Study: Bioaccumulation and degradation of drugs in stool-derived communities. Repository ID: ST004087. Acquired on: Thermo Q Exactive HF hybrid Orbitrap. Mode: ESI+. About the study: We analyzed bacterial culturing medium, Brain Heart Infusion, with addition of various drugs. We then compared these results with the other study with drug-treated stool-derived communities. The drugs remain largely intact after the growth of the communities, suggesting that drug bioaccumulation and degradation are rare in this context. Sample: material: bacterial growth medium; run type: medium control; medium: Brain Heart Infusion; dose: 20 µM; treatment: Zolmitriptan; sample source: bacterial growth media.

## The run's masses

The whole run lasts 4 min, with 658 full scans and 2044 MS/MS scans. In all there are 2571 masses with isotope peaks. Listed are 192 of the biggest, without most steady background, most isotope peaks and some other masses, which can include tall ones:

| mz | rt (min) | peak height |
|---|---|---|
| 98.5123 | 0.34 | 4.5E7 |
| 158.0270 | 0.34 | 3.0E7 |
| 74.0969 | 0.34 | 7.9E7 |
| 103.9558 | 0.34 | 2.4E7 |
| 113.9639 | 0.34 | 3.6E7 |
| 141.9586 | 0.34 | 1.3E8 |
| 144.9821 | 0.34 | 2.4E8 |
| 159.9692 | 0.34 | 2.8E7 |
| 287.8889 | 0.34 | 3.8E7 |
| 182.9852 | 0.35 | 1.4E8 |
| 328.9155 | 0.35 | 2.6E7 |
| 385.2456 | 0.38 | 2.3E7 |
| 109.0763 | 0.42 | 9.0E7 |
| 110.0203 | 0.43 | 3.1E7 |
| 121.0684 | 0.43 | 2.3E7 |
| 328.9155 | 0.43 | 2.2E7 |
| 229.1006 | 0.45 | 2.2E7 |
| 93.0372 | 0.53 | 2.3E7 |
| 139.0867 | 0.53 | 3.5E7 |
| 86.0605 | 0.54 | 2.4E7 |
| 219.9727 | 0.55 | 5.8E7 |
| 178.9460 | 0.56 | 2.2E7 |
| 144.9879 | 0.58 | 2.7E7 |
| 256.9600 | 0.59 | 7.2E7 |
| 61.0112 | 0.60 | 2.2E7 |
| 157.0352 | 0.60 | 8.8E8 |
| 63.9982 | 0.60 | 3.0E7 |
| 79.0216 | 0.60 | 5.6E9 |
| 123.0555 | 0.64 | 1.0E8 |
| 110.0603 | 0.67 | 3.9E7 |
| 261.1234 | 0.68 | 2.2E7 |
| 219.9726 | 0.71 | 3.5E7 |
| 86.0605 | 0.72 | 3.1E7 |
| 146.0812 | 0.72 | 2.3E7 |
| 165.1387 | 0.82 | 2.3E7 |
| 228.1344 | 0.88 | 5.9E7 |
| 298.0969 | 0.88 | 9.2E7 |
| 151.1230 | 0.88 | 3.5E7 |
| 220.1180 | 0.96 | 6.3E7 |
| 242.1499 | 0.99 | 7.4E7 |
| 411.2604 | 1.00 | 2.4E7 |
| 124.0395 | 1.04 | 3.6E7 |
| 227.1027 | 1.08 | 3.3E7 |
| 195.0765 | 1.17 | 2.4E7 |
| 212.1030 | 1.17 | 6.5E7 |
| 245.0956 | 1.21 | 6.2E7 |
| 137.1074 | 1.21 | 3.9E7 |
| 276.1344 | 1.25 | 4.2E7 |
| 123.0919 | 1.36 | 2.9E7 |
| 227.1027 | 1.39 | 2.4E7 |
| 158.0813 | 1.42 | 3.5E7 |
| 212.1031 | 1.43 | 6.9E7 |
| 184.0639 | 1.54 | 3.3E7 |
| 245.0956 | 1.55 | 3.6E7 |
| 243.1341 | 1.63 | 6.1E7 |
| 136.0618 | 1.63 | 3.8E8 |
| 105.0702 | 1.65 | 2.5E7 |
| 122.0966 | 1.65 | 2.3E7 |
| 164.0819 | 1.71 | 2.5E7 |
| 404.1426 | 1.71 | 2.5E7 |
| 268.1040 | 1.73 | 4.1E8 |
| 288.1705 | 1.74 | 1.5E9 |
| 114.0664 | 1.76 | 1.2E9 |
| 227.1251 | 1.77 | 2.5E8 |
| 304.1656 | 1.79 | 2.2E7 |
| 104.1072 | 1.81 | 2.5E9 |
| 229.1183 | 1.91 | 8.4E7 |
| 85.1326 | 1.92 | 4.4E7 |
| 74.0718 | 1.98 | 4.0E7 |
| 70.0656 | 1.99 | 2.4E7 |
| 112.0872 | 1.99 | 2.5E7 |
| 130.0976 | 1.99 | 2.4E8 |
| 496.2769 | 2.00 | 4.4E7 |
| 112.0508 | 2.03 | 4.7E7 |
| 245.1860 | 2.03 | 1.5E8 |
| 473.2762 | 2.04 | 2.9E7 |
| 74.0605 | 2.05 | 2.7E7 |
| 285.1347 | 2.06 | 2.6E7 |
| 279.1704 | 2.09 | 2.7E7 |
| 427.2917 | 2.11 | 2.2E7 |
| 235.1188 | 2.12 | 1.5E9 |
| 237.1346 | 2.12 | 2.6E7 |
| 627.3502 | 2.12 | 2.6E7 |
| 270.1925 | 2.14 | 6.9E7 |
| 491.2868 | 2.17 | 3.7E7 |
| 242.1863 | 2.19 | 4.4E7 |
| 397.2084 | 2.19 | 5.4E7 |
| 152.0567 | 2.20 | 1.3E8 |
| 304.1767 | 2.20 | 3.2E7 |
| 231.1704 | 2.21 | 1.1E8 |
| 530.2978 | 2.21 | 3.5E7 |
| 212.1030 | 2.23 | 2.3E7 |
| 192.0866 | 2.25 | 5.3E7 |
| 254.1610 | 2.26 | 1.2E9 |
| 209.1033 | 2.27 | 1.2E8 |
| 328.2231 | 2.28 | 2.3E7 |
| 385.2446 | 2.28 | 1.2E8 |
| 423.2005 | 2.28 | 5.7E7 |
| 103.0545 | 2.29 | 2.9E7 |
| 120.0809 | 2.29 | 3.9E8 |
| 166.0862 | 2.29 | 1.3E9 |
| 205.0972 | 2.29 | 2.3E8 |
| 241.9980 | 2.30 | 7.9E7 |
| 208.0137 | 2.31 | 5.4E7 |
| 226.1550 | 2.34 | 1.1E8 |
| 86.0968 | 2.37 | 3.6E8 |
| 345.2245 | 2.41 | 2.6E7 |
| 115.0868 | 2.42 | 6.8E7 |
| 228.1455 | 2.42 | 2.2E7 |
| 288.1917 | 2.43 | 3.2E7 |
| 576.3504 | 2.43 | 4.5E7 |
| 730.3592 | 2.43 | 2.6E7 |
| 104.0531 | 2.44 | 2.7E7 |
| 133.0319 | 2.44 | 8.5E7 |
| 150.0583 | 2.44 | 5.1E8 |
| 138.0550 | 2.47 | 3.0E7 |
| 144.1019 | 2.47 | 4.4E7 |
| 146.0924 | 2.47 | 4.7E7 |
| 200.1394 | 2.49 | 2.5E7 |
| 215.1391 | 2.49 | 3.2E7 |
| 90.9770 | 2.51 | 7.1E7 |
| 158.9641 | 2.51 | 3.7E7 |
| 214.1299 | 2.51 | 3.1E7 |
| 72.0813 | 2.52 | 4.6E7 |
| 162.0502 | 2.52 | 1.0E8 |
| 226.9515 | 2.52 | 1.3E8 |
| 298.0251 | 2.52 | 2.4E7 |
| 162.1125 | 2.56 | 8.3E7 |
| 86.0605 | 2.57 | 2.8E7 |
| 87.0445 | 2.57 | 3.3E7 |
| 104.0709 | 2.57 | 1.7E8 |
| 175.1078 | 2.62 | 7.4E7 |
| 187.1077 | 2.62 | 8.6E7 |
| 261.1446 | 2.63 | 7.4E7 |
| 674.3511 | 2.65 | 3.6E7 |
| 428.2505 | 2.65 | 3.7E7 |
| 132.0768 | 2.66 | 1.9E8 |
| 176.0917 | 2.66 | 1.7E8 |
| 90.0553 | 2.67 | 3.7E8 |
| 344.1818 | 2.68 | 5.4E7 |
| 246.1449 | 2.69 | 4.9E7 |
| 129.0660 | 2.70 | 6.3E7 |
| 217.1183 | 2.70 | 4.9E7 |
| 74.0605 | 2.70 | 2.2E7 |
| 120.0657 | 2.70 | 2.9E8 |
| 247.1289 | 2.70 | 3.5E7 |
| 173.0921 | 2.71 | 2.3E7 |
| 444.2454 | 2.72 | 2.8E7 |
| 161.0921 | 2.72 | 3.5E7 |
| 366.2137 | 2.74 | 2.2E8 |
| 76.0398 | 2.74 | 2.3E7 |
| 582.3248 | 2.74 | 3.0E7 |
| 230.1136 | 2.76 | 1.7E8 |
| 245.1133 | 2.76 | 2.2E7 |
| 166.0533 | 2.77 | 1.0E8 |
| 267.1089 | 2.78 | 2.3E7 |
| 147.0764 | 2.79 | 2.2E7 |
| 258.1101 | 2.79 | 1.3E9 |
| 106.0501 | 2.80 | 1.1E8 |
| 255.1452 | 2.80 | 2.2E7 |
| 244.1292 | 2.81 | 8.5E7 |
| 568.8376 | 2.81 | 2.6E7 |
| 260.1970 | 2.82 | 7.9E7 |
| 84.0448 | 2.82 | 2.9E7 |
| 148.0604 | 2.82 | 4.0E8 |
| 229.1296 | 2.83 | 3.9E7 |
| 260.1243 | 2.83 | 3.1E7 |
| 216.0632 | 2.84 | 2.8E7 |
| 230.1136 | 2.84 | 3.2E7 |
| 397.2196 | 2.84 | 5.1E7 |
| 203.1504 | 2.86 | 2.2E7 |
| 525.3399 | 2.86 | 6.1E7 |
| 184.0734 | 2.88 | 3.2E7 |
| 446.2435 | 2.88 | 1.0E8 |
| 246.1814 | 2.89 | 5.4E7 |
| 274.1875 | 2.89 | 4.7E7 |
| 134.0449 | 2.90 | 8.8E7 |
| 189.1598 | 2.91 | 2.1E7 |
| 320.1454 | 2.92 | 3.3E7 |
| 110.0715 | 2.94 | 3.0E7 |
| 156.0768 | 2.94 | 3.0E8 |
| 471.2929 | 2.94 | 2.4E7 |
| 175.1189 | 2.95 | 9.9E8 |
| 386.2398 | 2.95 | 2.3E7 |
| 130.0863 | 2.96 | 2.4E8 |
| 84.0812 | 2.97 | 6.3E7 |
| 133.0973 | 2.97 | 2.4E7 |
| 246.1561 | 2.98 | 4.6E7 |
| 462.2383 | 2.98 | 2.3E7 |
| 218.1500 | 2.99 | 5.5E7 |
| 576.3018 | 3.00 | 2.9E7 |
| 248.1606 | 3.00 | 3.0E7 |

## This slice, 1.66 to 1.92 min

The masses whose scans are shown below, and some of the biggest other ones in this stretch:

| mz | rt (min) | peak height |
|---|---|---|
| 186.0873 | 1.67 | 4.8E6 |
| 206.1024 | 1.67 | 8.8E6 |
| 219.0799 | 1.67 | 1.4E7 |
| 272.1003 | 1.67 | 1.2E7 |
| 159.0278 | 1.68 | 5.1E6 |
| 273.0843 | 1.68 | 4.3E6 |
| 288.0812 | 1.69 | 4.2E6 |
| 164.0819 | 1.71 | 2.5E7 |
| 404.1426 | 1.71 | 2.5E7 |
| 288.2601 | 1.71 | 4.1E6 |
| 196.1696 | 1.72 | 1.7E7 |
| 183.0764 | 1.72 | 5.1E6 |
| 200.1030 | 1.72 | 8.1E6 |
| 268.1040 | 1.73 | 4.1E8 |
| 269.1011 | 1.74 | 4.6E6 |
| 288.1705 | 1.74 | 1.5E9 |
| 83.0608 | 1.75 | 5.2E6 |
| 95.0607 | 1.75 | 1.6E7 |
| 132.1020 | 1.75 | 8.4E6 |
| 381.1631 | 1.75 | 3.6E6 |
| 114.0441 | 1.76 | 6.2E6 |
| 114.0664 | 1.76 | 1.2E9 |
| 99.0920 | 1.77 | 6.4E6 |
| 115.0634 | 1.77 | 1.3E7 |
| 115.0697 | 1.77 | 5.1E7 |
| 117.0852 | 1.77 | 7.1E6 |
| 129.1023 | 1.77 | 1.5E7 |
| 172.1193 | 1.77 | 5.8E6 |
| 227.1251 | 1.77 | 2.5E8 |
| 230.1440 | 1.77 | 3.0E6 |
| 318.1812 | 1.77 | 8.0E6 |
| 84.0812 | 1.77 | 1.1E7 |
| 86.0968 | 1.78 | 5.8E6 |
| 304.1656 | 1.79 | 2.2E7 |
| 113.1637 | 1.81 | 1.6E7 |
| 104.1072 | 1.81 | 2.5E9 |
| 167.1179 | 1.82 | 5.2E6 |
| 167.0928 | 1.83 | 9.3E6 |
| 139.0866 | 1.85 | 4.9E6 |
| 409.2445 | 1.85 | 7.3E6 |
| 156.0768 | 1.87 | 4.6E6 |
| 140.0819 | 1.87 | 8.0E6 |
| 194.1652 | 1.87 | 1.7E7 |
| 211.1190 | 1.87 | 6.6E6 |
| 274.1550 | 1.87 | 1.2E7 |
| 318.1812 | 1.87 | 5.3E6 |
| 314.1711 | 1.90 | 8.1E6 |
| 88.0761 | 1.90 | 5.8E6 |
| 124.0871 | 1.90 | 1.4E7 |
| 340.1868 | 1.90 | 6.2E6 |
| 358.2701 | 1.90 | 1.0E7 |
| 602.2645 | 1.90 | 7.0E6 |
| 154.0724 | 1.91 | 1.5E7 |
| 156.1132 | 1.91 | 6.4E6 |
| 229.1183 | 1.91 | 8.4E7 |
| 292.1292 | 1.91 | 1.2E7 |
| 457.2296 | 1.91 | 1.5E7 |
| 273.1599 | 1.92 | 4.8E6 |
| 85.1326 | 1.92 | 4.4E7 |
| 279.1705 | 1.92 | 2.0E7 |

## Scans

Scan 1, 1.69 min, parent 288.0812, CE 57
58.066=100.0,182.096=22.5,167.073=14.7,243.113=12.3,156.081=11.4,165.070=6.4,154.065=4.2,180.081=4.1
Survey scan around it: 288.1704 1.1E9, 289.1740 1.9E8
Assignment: Fragments with one fitting formula: 156.081 C11H10N+, 58.066 C3H8N+. The spectrum may be mixed.

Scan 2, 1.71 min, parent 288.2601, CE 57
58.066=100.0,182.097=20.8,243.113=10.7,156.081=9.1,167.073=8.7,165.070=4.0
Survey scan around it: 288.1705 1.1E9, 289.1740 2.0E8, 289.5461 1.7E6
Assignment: Fragments with one fitting formula: 58.066 C3H8N+. The spectrum may be mixed.

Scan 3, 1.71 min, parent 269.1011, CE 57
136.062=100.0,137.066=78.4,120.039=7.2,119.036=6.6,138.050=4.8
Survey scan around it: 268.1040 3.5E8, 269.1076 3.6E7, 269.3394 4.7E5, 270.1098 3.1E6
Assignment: Fragments with one fitting formula: 136.062 C5H6N5+, 119.036 C5H3N4+. The spectrum may be mixed.

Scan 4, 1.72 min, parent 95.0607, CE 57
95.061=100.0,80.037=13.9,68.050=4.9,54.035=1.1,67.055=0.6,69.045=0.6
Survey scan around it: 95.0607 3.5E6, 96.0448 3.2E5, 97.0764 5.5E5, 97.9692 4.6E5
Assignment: Likely formula C5H6N2 ([M+H]+, ion C5H7N2+). Confidence 0.88.
Fragment ions: 95.061 C5H7N2+ precursor; 80.037 C4H4N2+•; 69.045 C3H5N2+ (C2H2 lost); 68.050 C4H6N+ (HCN lost); 54.035 C3H4N+ (C2H3N lost)
Possible structures for C5H6N2 [M+H]+ (probability): 2-methylpyrazine, Cc1cnccn1 30%; none of these 70%

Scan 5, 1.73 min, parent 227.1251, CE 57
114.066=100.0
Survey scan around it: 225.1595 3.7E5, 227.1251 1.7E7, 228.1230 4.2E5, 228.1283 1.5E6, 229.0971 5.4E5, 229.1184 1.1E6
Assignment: Composition C8H15N6O2+; not identified further. Confidence 0.99.
Fragment ions: 114.066 C4H8N3O+

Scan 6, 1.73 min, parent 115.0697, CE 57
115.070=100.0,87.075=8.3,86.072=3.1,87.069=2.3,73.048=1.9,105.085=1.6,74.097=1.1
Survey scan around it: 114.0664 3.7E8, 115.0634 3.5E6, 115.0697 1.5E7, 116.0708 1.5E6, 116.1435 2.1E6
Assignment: Composition C4H8N3O+; not identified further. What was isolated is the M+1 isotope of that ion.

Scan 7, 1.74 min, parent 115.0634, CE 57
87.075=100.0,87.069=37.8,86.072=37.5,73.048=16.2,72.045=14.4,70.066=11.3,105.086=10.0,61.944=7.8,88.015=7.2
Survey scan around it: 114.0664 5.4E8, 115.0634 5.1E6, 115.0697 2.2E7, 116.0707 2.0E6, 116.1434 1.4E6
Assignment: Mass differences fit CO to 87.069. Fragments with one fitting formula: 72.045 C3H6NO+, 70.066 C4H8N+. The spectrum may be mixed.

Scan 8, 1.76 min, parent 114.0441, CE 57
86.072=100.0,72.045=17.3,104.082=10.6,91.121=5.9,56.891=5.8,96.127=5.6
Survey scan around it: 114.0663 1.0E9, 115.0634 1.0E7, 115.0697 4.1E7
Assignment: Fragments with one fitting formula: 72.045 C3H6NO+. The spectrum may be mixed.

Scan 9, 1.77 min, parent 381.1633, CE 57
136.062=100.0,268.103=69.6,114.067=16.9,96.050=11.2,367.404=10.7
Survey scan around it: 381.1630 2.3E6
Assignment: Fragments with one fitting formula: 136.062 C5H6N5+, 114.067 C4H8N3O+.

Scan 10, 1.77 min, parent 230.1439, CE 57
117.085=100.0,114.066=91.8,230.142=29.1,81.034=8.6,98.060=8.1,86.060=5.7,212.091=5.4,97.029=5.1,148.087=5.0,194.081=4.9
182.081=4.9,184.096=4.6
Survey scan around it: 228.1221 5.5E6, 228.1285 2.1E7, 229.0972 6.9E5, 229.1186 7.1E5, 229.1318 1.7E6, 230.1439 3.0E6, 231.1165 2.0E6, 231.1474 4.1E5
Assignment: Unknown.

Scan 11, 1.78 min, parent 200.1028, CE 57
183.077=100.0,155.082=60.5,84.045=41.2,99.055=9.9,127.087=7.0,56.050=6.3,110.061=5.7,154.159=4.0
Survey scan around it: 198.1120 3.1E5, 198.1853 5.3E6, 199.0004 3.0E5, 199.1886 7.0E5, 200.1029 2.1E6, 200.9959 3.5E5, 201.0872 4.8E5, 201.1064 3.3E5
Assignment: Composition C8H14N3O3+; not identified further. Confidence 0.99. Likely class: Carboxylic acids and derivatives.
Fragment ions: 183.077 C8H11N2O3+ (NH3 lost); 155.082 C7H11N2O2+ (CH3NO lost); 127.087 C6H11N2O+ (C2H3NO2 lost); 110.061 C6H8NO+ (C2H6N2O2 lost); 99.055 C4H7N2O+; 84.045 C4H6NO+; 56.050 C3H6N+
Possible structures for C8H13N3O3 [M+H]+ (probability): 3-[(2S,5S)-5-methyl-3,6-dioxopiperazin-2-yl]propanamide, CC1NC(=O)C(CCC(N)=O)NC1=O 27%; none of these 73%

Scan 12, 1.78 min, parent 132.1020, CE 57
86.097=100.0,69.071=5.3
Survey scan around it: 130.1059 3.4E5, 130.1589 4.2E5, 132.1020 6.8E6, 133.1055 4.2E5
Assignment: Likely formula C6H13NO2 ([M+H]+, ion C6H14NO2+). Confidence 0.77. Likely class: Carboxylic acids and derivatives.
Fragment ions: 86.097 C5H12N+ (CH2O2 lost); 69.071 C5H9+ (CH5NO2 lost)

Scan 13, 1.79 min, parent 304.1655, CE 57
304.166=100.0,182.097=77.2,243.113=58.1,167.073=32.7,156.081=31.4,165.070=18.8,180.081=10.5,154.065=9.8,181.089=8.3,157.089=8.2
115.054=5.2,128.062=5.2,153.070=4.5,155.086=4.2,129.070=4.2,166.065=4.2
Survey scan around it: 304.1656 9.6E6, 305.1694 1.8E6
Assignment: [M+H]+ of C16H21N3O3; best candidate, uncertain: C[N+](C)([O-])CCc1c[nH]c2ccc(CC3COC(=O)N3)cc12. Confidence 0.57.
Fragment ions: 304.166 C16H22N3O3+ precursor; 243.113 C14H15N2O2+ (C2H7NO lost); 182.097 C13H12N+; 181.089 C13H11N+•; 180.081 C13H10N+; 167.073 C12H9N+•; 166.065 C12H8N+; 165.070 C13H9+; 157.089 C11H11N+•; 156.081 C11H10N+; 155.086 C12H11+; 154.065 C11H8N+; 153.070 C12H9+; 129.070 C10H9+; 115.054 C9H7+
Possible structures for C16H21N3O3 [M+H]+ (probability): C[N+](C)([O-])CCc1c[nH]c2ccc(CC3COC(=O)N3)cc12 57%; none of these 43%

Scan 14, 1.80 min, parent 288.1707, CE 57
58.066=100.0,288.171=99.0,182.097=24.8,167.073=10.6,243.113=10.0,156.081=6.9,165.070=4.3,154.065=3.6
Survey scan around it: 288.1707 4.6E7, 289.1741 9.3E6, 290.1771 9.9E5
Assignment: [M+H]+, C16H21N3O2, c1cc(CC2COC(=O)N2)cc2c(CCN(C)C)c[nH]c12, Zolmitriptan [level 2]. Belongs to Organoheterocyclic compounds / Indoles and derivatives.
Fragment ions: 288.171 C16H22N3O2+ precursor; 243.113 C14H15N2O2+ (C2H7N lost); 182.097 C13H12N+; 167.073 C12H9N+•; 165.070 C13H9+; 156.081 C11H10N+; 154.065 C11H8N+; 58.066 C3H8N+ dimethyliminium

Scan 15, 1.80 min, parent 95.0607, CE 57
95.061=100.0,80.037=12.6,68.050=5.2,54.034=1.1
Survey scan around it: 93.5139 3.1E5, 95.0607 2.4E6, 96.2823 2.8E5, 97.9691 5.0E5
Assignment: Likely formula C5H6N2 ([M+H]+, ion C5H7N2+). Confidence 0.88.
Fragment ions: 95.061 C5H7N2+ precursor; 80.037 C4H4N2+•; 68.050 C4H6N+ (HCN lost); 54.034 C3H4N+ (C2H3N lost)
Possible structures for C5H6N2 [M+H]+ (probability): 2-methylpyrazine, Cc1cnccn1 30%; none of these 70%

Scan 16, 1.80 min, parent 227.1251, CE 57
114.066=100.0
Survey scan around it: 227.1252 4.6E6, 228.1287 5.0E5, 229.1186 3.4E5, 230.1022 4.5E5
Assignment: Composition C8H15N6O2+; not identified further. Confidence 0.99.
Fragment ions: 114.066 C4H8N3O+

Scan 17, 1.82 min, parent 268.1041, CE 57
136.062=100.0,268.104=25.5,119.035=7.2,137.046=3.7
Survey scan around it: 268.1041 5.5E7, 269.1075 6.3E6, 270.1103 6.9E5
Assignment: Adenosine, C10H13N5O4, [M+H]+, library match (level 2). SMILES Nc1ncnc2c1ncn2C1OC(CO)C(O)C1O.
Fragment ions: 268.104 C10H14N5O4+ precursor; 137.046 C5H5N4O+; 136.062 C5H6N5+ protonated adenine; 119.035 C5H3N4+

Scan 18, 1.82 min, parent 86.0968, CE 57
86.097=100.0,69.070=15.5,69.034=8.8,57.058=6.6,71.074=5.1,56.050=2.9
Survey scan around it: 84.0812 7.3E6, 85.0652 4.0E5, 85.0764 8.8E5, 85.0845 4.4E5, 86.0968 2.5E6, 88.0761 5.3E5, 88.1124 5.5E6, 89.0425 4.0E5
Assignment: Composition C5H12N+; not identified further. This scan alone may not settle the call. Confidence 0.98.
Fragment ions: 86.097 C5H12N+ precursor; 69.070 C5H9+ (NH3 lost); 56.050 C3H6N+ (C2H6 lost)

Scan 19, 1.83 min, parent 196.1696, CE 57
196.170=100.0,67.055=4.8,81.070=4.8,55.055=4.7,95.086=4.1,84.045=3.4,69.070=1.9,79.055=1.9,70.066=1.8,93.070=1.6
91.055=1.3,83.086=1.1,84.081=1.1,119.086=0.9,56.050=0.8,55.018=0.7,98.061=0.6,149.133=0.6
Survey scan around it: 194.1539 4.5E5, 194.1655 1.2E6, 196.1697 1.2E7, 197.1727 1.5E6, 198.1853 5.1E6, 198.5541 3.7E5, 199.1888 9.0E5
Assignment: Composition C12H22NO+; not identified further. Confidence 1.00.
Fragment ions: 196.170 C12H22NO+ precursor; 149.133 C11H17+ (CH5NO lost); 119.086 C9H11+; 98.061 C5H8NO+ (C7H14 lost); 95.086 C7H11+; 93.070 C7H9+; 91.055 C7H7+; 84.081 C5H10N+; 84.045 C4H6NO+; 83.086 C6H11+; 81.070 C6H9+; 79.055 C6H7+; 70.066 C4H8N+; 69.070 C5H9+; 67.055 C5H7+; 56.050 C3H6N+; 55.055 C4H7+; 55.018 C3H3O+

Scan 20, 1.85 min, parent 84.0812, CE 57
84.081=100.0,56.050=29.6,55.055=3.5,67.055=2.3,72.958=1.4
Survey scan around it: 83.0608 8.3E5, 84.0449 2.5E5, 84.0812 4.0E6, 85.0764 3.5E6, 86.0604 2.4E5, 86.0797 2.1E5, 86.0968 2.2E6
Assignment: Composition C5H10N+; not identified further. Confidence 1.00.
Fragment ions: 84.081 C5H10N+ precursor; 67.055 C5H7+ (NH3 lost); 56.050 C3H6N+ (C2H4 lost); 55.055 C4H7+ (CH3N lost)
Possible structures (probability): Prolinol, OCC1CCCN1 as [M+H-H2O]+ 14%; piperidin-3-ol, OC1CCCNC1 as [M+H-H2O]+ 10%; Tetrahydropyridine, C1=CNCCC1 as [M+H]+ 5%; none of these 71%

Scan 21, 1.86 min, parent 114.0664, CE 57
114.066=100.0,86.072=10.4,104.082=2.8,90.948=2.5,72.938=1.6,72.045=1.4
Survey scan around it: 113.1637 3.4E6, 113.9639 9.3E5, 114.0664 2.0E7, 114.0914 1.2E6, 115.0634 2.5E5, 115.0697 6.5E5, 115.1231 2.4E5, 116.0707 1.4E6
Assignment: Composition C4H8N3O+; not identified further. Confidence 0.99. Likely class: Carboxylic acids and derivatives. May be an in-source fragment.
Fragment ions: 114.066 C4H8N3O+ precursor; 86.072 C3H8N3+ (CO lost); 72.045 C3H6NO+ (CH2N2 lost)

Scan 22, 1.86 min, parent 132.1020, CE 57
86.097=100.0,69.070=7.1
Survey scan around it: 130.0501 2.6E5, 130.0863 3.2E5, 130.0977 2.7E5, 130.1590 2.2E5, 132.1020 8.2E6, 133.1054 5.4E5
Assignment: Likely formula C6H13NO2 ([M+H]+, ion C6H14NO2+). Confidence 0.85. Likely class: Carboxylic acids and derivatives.
Fragment ions: 86.097 C5H12N+ (CH2O2 lost); 69.070 C5H9+ (CH5NO2 lost)

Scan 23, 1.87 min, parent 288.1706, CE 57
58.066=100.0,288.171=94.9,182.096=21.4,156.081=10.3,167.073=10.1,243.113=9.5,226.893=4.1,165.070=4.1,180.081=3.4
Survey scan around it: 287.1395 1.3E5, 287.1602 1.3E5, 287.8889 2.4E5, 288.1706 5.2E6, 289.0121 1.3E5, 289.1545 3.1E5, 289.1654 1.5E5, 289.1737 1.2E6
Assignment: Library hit: Zolmitriptan; C16H21N3O2; [M+H]+; O1CC(Cc2ccc3[nH]cc(CCN(C)C)c3c2)NC1=O. Class: Indoles and derivatives.
Fragment ions: 288.171 C16H22N3O2+ precursor; 243.113 C14H15N2O2+ (C2H7N lost); 182.096 C13H12N+; 180.081 C13H10N+; 167.073 C12H9N+•; 165.070 C13H9+; 156.081 C11H10N+; 58.066 C3H8N+ dimethyliminium

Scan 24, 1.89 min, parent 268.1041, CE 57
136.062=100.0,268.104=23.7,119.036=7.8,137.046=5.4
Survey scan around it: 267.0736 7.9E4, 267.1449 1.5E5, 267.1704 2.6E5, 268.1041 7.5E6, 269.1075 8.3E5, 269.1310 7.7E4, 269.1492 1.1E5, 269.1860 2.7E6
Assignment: Neutral formula C10H13N5O4 ([M+H]+); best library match Adenosine, SMILES Nc1ncnc2c1ncn2C1OC(CO)C(O)C1O.
Fragment ions: 268.104 C10H14N5O4+ precursor; 137.046 C5H5N4O+; 136.062 C5H6N5+ protonated adenine; 119.036 C5H3N4+

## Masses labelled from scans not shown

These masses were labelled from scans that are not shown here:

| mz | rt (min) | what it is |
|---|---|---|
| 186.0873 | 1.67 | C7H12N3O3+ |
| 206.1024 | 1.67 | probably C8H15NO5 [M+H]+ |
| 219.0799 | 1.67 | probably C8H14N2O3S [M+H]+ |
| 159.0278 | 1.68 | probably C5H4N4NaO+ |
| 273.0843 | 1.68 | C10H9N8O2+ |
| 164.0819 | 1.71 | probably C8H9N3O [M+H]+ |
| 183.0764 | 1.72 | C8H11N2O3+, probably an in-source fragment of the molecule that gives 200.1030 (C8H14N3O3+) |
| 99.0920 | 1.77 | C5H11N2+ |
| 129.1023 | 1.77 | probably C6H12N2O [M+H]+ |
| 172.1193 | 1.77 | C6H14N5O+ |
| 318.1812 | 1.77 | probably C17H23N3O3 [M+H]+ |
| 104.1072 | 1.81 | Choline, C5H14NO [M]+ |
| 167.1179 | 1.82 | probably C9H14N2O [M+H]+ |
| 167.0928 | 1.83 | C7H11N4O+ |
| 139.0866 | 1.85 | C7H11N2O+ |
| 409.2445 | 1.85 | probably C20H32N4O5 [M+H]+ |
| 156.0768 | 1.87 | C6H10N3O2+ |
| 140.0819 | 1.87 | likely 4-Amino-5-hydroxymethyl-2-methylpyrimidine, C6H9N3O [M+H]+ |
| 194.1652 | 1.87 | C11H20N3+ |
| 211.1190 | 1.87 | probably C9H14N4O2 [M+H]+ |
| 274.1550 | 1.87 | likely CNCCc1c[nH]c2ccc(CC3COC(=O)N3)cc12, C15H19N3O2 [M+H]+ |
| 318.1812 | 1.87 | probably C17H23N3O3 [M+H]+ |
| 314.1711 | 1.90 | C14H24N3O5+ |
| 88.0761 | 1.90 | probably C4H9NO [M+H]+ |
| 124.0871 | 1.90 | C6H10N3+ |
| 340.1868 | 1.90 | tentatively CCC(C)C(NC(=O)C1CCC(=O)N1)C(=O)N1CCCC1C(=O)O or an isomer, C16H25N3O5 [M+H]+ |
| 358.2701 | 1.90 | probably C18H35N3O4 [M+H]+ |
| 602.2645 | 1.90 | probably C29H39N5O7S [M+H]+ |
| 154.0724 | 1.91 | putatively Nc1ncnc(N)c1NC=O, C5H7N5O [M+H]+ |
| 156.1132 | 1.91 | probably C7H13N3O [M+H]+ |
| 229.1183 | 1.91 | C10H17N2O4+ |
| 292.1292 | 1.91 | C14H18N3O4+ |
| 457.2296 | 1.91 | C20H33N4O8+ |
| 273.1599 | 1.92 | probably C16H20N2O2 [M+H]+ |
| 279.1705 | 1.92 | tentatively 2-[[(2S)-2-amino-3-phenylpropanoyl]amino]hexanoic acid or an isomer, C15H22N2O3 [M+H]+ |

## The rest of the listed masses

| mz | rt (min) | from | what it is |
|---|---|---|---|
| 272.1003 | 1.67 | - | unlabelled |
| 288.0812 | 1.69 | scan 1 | unlabelled |
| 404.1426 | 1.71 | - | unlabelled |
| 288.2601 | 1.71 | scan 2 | unlabelled |
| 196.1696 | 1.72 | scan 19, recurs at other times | C12H22NO+ (perhaps background, or a peak's tail) |
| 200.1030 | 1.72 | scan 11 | C8H14N3O3+ |
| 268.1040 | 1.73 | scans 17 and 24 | putatively Adenosine, C10H13N5O4 [M+H]+ |
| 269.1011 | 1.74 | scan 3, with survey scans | probably an isotope peak of 268.1040 |
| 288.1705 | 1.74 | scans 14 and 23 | putatively Zolmitriptan, C16H21N3O2 [M+H]+ |
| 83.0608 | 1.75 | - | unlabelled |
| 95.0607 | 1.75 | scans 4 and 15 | probably C5H6N2 [M+H]+ |
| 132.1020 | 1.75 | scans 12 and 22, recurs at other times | probably C6H13NO2 [M+H]+ (perhaps background, or a peak's tail) |
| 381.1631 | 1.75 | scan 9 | unlabelled |
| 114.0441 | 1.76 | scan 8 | unlabelled |
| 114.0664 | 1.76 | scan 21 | C4H8N3O+ |
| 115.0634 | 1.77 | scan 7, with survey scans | probably an isotope peak of 114.0664 |
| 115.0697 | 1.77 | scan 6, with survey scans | probably an isotope peak of 114.0664 |
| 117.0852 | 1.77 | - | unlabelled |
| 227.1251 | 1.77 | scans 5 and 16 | C8H15N6O2+ |
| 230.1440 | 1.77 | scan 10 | unlabelled |
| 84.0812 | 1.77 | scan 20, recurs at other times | C5H10N+ (perhaps background, or a peak's tail) |
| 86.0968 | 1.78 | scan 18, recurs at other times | probably C5H12N+ (perhaps background, or a peak's tail) |
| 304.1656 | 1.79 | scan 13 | tentatively C[N+](C)([O-])CCc1c[nH]c2ccc(CC3COC(=O)N3)cc12, C16H21N3O3 [M+H]+ |
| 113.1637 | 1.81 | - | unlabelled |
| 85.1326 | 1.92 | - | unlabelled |